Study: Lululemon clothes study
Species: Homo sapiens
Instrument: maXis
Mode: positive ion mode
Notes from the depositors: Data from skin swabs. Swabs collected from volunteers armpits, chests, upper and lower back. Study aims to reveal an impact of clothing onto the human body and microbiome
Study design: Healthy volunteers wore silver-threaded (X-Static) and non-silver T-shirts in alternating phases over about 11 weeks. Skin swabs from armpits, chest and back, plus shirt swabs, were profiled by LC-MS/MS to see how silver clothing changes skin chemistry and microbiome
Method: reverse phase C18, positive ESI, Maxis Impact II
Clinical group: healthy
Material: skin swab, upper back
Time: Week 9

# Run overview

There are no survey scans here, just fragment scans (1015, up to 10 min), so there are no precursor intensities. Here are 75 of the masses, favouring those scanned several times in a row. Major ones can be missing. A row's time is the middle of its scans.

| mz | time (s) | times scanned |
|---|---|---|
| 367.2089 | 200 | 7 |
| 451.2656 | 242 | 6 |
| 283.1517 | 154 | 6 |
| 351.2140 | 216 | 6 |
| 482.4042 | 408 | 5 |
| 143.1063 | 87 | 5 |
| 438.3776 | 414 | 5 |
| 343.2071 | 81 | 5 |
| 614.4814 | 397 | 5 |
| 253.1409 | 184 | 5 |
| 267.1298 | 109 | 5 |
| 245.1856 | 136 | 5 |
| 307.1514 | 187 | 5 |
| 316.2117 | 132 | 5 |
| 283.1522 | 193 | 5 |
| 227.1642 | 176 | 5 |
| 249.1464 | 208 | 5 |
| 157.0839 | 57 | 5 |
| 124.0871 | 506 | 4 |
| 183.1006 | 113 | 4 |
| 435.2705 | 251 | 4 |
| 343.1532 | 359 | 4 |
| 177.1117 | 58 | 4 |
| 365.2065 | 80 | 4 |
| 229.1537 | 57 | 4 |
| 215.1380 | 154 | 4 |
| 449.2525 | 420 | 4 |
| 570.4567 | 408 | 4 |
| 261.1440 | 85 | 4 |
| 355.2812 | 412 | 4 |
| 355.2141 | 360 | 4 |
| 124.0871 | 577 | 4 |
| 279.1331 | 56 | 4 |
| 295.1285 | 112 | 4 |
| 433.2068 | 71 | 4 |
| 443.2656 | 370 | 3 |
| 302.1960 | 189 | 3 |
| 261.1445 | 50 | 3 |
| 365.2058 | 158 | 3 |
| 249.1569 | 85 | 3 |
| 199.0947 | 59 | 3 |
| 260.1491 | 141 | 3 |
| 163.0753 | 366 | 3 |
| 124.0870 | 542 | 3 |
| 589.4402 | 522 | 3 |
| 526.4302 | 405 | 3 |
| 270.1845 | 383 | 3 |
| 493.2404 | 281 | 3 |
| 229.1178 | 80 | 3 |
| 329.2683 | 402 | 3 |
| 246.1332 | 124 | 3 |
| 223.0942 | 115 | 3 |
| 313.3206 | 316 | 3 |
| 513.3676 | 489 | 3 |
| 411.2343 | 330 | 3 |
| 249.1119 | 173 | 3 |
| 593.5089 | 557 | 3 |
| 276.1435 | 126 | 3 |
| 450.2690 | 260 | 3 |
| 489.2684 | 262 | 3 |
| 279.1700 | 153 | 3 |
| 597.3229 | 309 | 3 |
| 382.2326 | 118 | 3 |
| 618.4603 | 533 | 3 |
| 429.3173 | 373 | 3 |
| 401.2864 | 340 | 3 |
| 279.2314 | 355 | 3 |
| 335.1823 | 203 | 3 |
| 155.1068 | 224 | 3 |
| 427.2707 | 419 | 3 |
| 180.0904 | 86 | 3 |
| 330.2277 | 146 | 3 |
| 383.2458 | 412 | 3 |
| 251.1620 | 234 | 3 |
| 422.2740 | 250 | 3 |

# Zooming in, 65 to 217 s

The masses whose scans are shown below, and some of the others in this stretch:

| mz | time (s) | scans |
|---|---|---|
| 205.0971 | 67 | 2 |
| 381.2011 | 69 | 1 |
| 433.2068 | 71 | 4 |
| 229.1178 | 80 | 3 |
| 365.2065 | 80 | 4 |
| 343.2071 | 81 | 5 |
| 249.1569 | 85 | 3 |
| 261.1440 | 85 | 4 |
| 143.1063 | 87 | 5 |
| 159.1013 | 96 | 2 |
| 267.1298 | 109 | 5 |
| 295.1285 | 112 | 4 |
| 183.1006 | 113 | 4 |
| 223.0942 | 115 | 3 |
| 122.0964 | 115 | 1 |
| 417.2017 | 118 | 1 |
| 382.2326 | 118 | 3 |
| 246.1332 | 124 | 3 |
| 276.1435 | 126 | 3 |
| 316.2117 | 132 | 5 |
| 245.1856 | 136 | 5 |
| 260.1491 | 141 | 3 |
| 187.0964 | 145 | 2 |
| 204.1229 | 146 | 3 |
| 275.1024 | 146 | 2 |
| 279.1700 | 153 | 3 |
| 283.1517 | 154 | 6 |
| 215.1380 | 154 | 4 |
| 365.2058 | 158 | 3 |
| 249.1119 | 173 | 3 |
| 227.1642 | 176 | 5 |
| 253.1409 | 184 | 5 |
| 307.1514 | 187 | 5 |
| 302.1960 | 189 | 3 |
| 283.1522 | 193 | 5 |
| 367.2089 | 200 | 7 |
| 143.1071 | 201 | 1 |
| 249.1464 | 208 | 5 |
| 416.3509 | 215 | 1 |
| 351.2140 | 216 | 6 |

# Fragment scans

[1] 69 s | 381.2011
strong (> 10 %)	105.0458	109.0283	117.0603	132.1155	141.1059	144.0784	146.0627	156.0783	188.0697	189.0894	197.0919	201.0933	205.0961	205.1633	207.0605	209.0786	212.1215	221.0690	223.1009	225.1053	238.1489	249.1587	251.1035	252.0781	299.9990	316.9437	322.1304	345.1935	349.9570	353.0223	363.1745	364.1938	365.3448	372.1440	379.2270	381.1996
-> Losses from the precursor: C3H9N to 322.1304, C5H8O4 to 249.1587. No confident formula. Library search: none.

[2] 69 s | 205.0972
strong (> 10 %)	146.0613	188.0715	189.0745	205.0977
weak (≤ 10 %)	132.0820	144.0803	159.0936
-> Composition C11H13N2O2+; not identified further. Likely class: Indoles and derivatives.
Annotated peaks:
  m/z 146.0613 C9H8NO+ (loss of C2H5NO)
  m/z 159.0936 C10H11N2+ (loss of CH2O2)
  m/z 188.0715 C11H10NO2+ (loss of NH3)
  m/z 205.0977 C11H13N2O2+ (precursor)

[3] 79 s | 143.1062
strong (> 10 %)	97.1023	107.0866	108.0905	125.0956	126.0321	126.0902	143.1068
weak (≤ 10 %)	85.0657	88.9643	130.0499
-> C8H15O2+; most likely C8H14O2 as [M+H]+. No structure assigned.
Annotated peaks:
  m/z 85.0657 C5H9O+ (loss of C3H6O)
  m/z 97.1023 C7H13+ (loss of CH2O2)
  m/z 107.0866 C8H11+ (loss of 2 H2O)
  m/z 125.0956 C8H13O+ (loss of H2O)
  m/z 143.1068 C8H15O2+ (precursor)
Candidates for C8H14O2 [M+H]+, with the chance of each:
  0.24 CCCC1CCCC(=O)O1
  0.12 gamma-Octanolactone, CCCCC1CCC(=O)O1
  0.64 none of these

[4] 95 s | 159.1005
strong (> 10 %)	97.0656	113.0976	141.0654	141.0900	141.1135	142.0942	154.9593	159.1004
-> C8H15O3+; most likely C8H14O3 as [M+H]+. No structure assigned.
Annotated peaks:
  m/z 97.0656 C6H9O+ (loss of C2H6O2)
  m/z 113.0976 C7H13O+ (loss of CH2O2)
  m/z 141.0900 C8H13O2+ (loss of H2O)
  m/z 159.1004 C8H15O3+ (precursor)
Candidates for C8H14O3 [M+H]+, with the chance of each:
  0.14 5-Oxooctanoic acid, CCCC(=O)CCCC(=O)O
  0.04 4-tert-butyl-4-hydroxyoxolan-2-one, CC(C)(C)C1(O)COC(=O)C1
  0.03 hex-3-en-1-yl methyl carbonate, CCC=CCCOC(=O)OC
  0.79 none of these

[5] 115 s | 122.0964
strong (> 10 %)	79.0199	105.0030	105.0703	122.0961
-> Composition C8H12N+; not identified further.

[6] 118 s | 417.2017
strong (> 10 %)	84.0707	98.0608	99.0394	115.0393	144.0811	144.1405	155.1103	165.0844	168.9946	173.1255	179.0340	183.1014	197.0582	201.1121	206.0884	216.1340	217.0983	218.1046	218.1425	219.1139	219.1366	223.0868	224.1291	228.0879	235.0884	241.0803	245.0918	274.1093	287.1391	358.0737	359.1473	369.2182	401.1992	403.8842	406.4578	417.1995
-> Formula candidates: C22H29N2O6+, score 0.10. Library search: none.

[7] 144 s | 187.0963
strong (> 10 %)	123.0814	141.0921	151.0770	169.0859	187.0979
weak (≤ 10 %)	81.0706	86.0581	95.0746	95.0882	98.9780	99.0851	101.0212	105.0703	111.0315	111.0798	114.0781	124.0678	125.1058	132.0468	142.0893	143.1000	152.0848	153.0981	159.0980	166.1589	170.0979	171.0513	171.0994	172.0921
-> C9H15O4+; most likely C9H14O4 as [M+H]+. No structure assigned.
Annotated peaks:
  m/z 81.0706 C6H9+
  m/z 105.0703 C8H9+
  m/z 111.0798 C7H11O+ (loss of C2H4O3)
  m/z 123.0814 C8H11O+ (loss of CH2O2 + H2O)
  m/z 141.0921 C8H13O2+ (loss of CH2O2)
  m/z 151.0770 C9H11O2+ (loss of 2 H2O)
  m/z 169.0859 C9H13O3+ (loss of H2O)
  m/z 187.0979 C9H15O4+ (precursor)

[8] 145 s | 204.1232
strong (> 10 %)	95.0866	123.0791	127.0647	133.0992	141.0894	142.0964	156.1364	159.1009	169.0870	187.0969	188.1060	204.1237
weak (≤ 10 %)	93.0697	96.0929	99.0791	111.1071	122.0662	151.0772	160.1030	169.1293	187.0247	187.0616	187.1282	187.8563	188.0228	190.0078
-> Elutes with scan 7, and the two masses fit one molecule, C9H14O4, as [M+H]+ there and [M+NH4]+ here. So this ion is probably C9H18NO4+.
Annotated peaks:
  m/z 93.0697 C7H9+
  m/z 95.0866 C7H11+
  m/z 99.0791 C6H11O+
  m/z 123.0791 C8H11O+
  m/z 141.0894 C8H13O2+ (loss of CH5NO2)
  m/z 151.0772 C9H11O2+ (loss of 2 H2O + NH3)
  m/z 159.1009 C8H15O3+ (loss of CH3NO)
  m/z 169.0870 C9H13O3+ (loss of H2O + NH3)
  m/z 187.0969 C9H15O4+ (loss of NH3)
  m/z 204.1237 C9H18NO4+ (precursor)
Candidates for C9H14O4 [M+NH4]+, with the chance of each:
  0.11 5-(2-Methylpropyl)tetrahydro-2-oxo-3-furancarboxylic acid, CC(C)CC1CC(C(=O)O)C(=O)O1
  0.05 5-Butyltetrahydro-2-oxo-3-furancarboxylic acid, CCCCC1CC(C(=O)O)C(=O)O1
  0.03 3-(Carboxymethyl)-2,2-dimethylcyclobutanecarboxylic acid, CC1(C)C(CC(=O)O)CC1C(=O)O
  0.03 4-butyl-5-oxooxolane-2-carboxylic acid, CCCCC1CC(C(=O)O)OC1=O
  0.78 none of these

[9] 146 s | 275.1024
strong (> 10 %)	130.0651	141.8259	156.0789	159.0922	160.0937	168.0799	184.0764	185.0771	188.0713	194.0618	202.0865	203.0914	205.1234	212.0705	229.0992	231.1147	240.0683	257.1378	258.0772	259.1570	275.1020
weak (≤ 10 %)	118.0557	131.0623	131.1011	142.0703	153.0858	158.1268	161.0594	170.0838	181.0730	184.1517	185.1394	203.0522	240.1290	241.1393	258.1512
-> Formula C14H14N2O4 ([M+H]+), rings plus double bonds: 9. No structure assigned.
Annotated peaks:
  m/z 130.0651 C9H8N+
  m/z 131.0623 C8H7N2+
  m/z 159.0922 C10H11N2+
  m/z 161.0594 C10H9O2+
  m/z 168.0799 C12H10N+
  m/z 184.0764 C12H10NO+ (loss of C2H5NO3)
  m/z 188.0713 C11H10NO2+ (loss of C3H5NO2)
  m/z 194.0618 C13H8NO+
  m/z 202.0865 C12H12NO2+ (loss of C2H3NO2)
  m/z 212.0705 C13H10NO2+ (loss of CH5NO2)
  m/z 229.0992 C13H13N2O2+ (loss of CH2O2)
  m/z 231.1147 C13H15N2O2+ (loss of CO2)
  m/z 240.0683 C14H10NO3+ (loss of H2O + NH3)
  m/z 258.0772 C14H12NO4+ (loss of NH3)
  m/z 275.1020 C14H15N2O4+ (precursor)

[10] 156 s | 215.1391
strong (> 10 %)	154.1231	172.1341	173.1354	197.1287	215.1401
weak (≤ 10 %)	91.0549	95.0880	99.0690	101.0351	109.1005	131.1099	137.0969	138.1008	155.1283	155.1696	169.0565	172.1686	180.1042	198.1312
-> Composition C10H19N2O3+; not identified further.
Annotated peaks:
  m/z 91.0549 C7H7+
  m/z 137.0969 C9H13O+ (loss of CH6N2O2)
  m/z 154.1231 C9H16NO+ (loss of CH3NO2)
  m/z 172.1341 C9H18NO2+ (loss of HNCO)
  m/z 197.1287 C10H17N2O2+ (loss of H2O)
  m/z 215.1401 C10H19N2O3+ (precursor)

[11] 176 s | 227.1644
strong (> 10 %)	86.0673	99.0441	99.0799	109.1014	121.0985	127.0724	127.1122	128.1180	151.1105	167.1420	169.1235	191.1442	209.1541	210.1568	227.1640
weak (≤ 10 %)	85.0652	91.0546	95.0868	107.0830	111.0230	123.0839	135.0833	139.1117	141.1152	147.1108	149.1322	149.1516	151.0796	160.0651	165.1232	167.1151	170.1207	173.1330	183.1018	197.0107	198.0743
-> Composition C13H23O3+; not identified further.
Annotated peaks:
  m/z 85.0652 C5H9O+
  m/z 91.0546 C7H7+
  m/z 95.0868 C7H11+
  m/z 99.0441 C5H7O2+
  m/z 99.0799 C6H11O+
  m/z 109.1014 C8H13+
  m/z 127.1122 C8H15O+
  m/z 139.1117 C9H15O+ (loss of C4H8O2)
  m/z 149.1322 C11H17+ (loss of C2H6O3)
  m/z 151.1105 C10H15O+ (loss of C3H8O2)
  m/z 167.1420 C11H19O+ (loss of C2H4O2)
  m/z 169.1235 C10H17O2+ (loss of C3H6O)
  m/z 173.1330 C13H17+ (loss of 3 H2O)
  m/z 183.1018 C10H15O3+ (loss of C3H8)
  m/z 191.1442 C13H19O+ (loss of 2 H2O)
  m/z 209.1541 C13H21O2+ (loss of H2O)
  m/z 227.1640 C13H23O3+ (precursor)

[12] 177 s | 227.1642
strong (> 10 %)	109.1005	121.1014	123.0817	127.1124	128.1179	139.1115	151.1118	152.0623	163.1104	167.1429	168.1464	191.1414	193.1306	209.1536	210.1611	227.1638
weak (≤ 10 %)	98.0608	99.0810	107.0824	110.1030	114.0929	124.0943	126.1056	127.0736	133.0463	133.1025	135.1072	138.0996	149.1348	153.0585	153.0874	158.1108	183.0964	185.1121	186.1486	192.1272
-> Composition C13H23O3+; not identified further.
Annotated peaks:
  m/z 99.0810 C6H11O+
  m/z 109.1005 C8H13+
  m/z 121.1014 C9H13+
  m/z 123.0817 C8H11O+
  m/z 127.0736 C7H11O2+
  m/z 127.1124 C8H15O+
  m/z 133.1025 C10H13+
  m/z 139.1115 C9H15O+ (loss of C4H8O2)
  m/z 151.1118 C10H15O+ (loss of C3H8O2)
  m/z 163.1104 C11H15O+
  m/z 167.1429 C11H19O+ (loss of C2H4O2)
  m/z 191.1414 C13H19O+ (loss of 2 H2O)
  m/z 209.1536 C13H21O2+ (loss of H2O)
  m/z 227.1638 C13H23O3+ (precursor)

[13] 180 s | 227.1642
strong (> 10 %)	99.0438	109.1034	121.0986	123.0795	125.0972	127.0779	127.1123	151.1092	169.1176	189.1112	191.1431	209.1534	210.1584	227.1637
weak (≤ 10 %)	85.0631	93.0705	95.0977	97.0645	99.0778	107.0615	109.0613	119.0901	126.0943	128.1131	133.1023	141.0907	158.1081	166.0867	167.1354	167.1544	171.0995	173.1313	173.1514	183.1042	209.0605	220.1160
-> Composition C13H23O3+; not identified further.
Annotated peaks:
  m/z 85.0631 C5H9O+
  m/z 93.0705 C7H9+
  m/z 97.0645 C6H9O+
  m/z 99.0438 C5H7O2+
  m/z 123.0795 C8H11O+
  m/z 125.0972 C8H13O+
  m/z 127.1123 C8H15O+
  m/z 133.1023 C10H13+
  m/z 141.0907 C8H13O2+ (loss of C5H10O)
  m/z 173.1313 C13H17+ (loss of 3 H2O)
  m/z 191.1431 C13H19O+ (loss of 2 H2O)
  m/z 209.1534 C13H21O2+ (loss of H2O)
  m/z 227.1637 C13H23O3+ (precursor)

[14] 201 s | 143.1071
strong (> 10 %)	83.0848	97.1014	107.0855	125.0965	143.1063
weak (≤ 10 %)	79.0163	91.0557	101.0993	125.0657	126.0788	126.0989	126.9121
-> Composition C8H15O2+; not identified further. Likely class: Lactones.
Annotated peaks:
  m/z 83.0848 C6H11+ (loss of C2H4O2)
  m/z 91.0557 C7H7+
  m/z 97.1014 C7H13+ (loss of CH2O2)
  m/z 107.0855 C8H11+ (loss of 2 H2O)
  m/z 125.0965 C8H13O+ (loss of H2O)
  m/z 143.1063 C8H15O2+ (precursor)

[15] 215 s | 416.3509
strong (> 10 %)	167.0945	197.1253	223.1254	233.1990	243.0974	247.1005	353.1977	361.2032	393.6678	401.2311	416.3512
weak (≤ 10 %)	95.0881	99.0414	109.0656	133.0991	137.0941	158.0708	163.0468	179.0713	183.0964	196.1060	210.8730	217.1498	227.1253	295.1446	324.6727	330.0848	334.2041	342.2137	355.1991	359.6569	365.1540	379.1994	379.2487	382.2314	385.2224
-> Tentative composition C27H46NO2+.

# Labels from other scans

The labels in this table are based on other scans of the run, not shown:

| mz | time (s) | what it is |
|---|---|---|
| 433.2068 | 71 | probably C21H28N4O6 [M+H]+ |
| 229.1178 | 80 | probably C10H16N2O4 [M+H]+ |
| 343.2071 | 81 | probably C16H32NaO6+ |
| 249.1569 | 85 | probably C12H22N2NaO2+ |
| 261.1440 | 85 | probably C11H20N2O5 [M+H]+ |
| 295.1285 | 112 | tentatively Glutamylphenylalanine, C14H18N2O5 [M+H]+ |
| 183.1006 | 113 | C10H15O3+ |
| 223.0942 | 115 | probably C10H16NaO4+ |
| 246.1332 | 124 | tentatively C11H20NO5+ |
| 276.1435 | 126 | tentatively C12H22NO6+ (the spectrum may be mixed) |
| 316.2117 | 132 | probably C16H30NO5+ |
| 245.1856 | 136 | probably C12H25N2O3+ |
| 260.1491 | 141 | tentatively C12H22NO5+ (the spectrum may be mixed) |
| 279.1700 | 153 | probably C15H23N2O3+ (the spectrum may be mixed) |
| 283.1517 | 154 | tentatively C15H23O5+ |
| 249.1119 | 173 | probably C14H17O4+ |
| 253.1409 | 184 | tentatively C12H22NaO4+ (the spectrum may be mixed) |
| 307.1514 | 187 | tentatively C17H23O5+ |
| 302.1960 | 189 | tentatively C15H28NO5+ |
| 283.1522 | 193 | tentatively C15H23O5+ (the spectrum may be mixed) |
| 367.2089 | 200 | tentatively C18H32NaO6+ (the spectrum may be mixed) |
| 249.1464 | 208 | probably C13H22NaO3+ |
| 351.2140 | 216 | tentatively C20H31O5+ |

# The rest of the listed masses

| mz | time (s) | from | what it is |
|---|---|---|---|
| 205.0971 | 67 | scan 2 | C11H13N2O2+ |
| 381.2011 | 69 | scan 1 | unknown |
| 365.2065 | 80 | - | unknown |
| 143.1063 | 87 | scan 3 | probably C8H14O2 [M+H]+ |
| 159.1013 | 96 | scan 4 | probably C8H14O3 [M+H]+ |
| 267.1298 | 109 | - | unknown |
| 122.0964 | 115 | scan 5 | probably C8H12N+ |
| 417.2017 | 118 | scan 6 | unknown |
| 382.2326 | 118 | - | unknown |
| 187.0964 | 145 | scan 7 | probably C9H14O4 [M+H]+ |
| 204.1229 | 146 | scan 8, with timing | probably [M+NH4]+ of the molecule that gives 187.0964 (C9H14O4) |
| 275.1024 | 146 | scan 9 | probably C14H14N2O4 [M+H]+ |
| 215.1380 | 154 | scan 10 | C10H19N2O3+ |
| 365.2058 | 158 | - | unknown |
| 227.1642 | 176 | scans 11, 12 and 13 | C13H23O3+ |
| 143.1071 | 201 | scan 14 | C8H15O2+ |
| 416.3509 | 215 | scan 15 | tentatively C27H46NO2+ |

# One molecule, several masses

- At 145 s, 2 masses probably come from one molecule, C9H14O4: 187.0964 [M+H]+ and 204.1229 [M+NH4]+.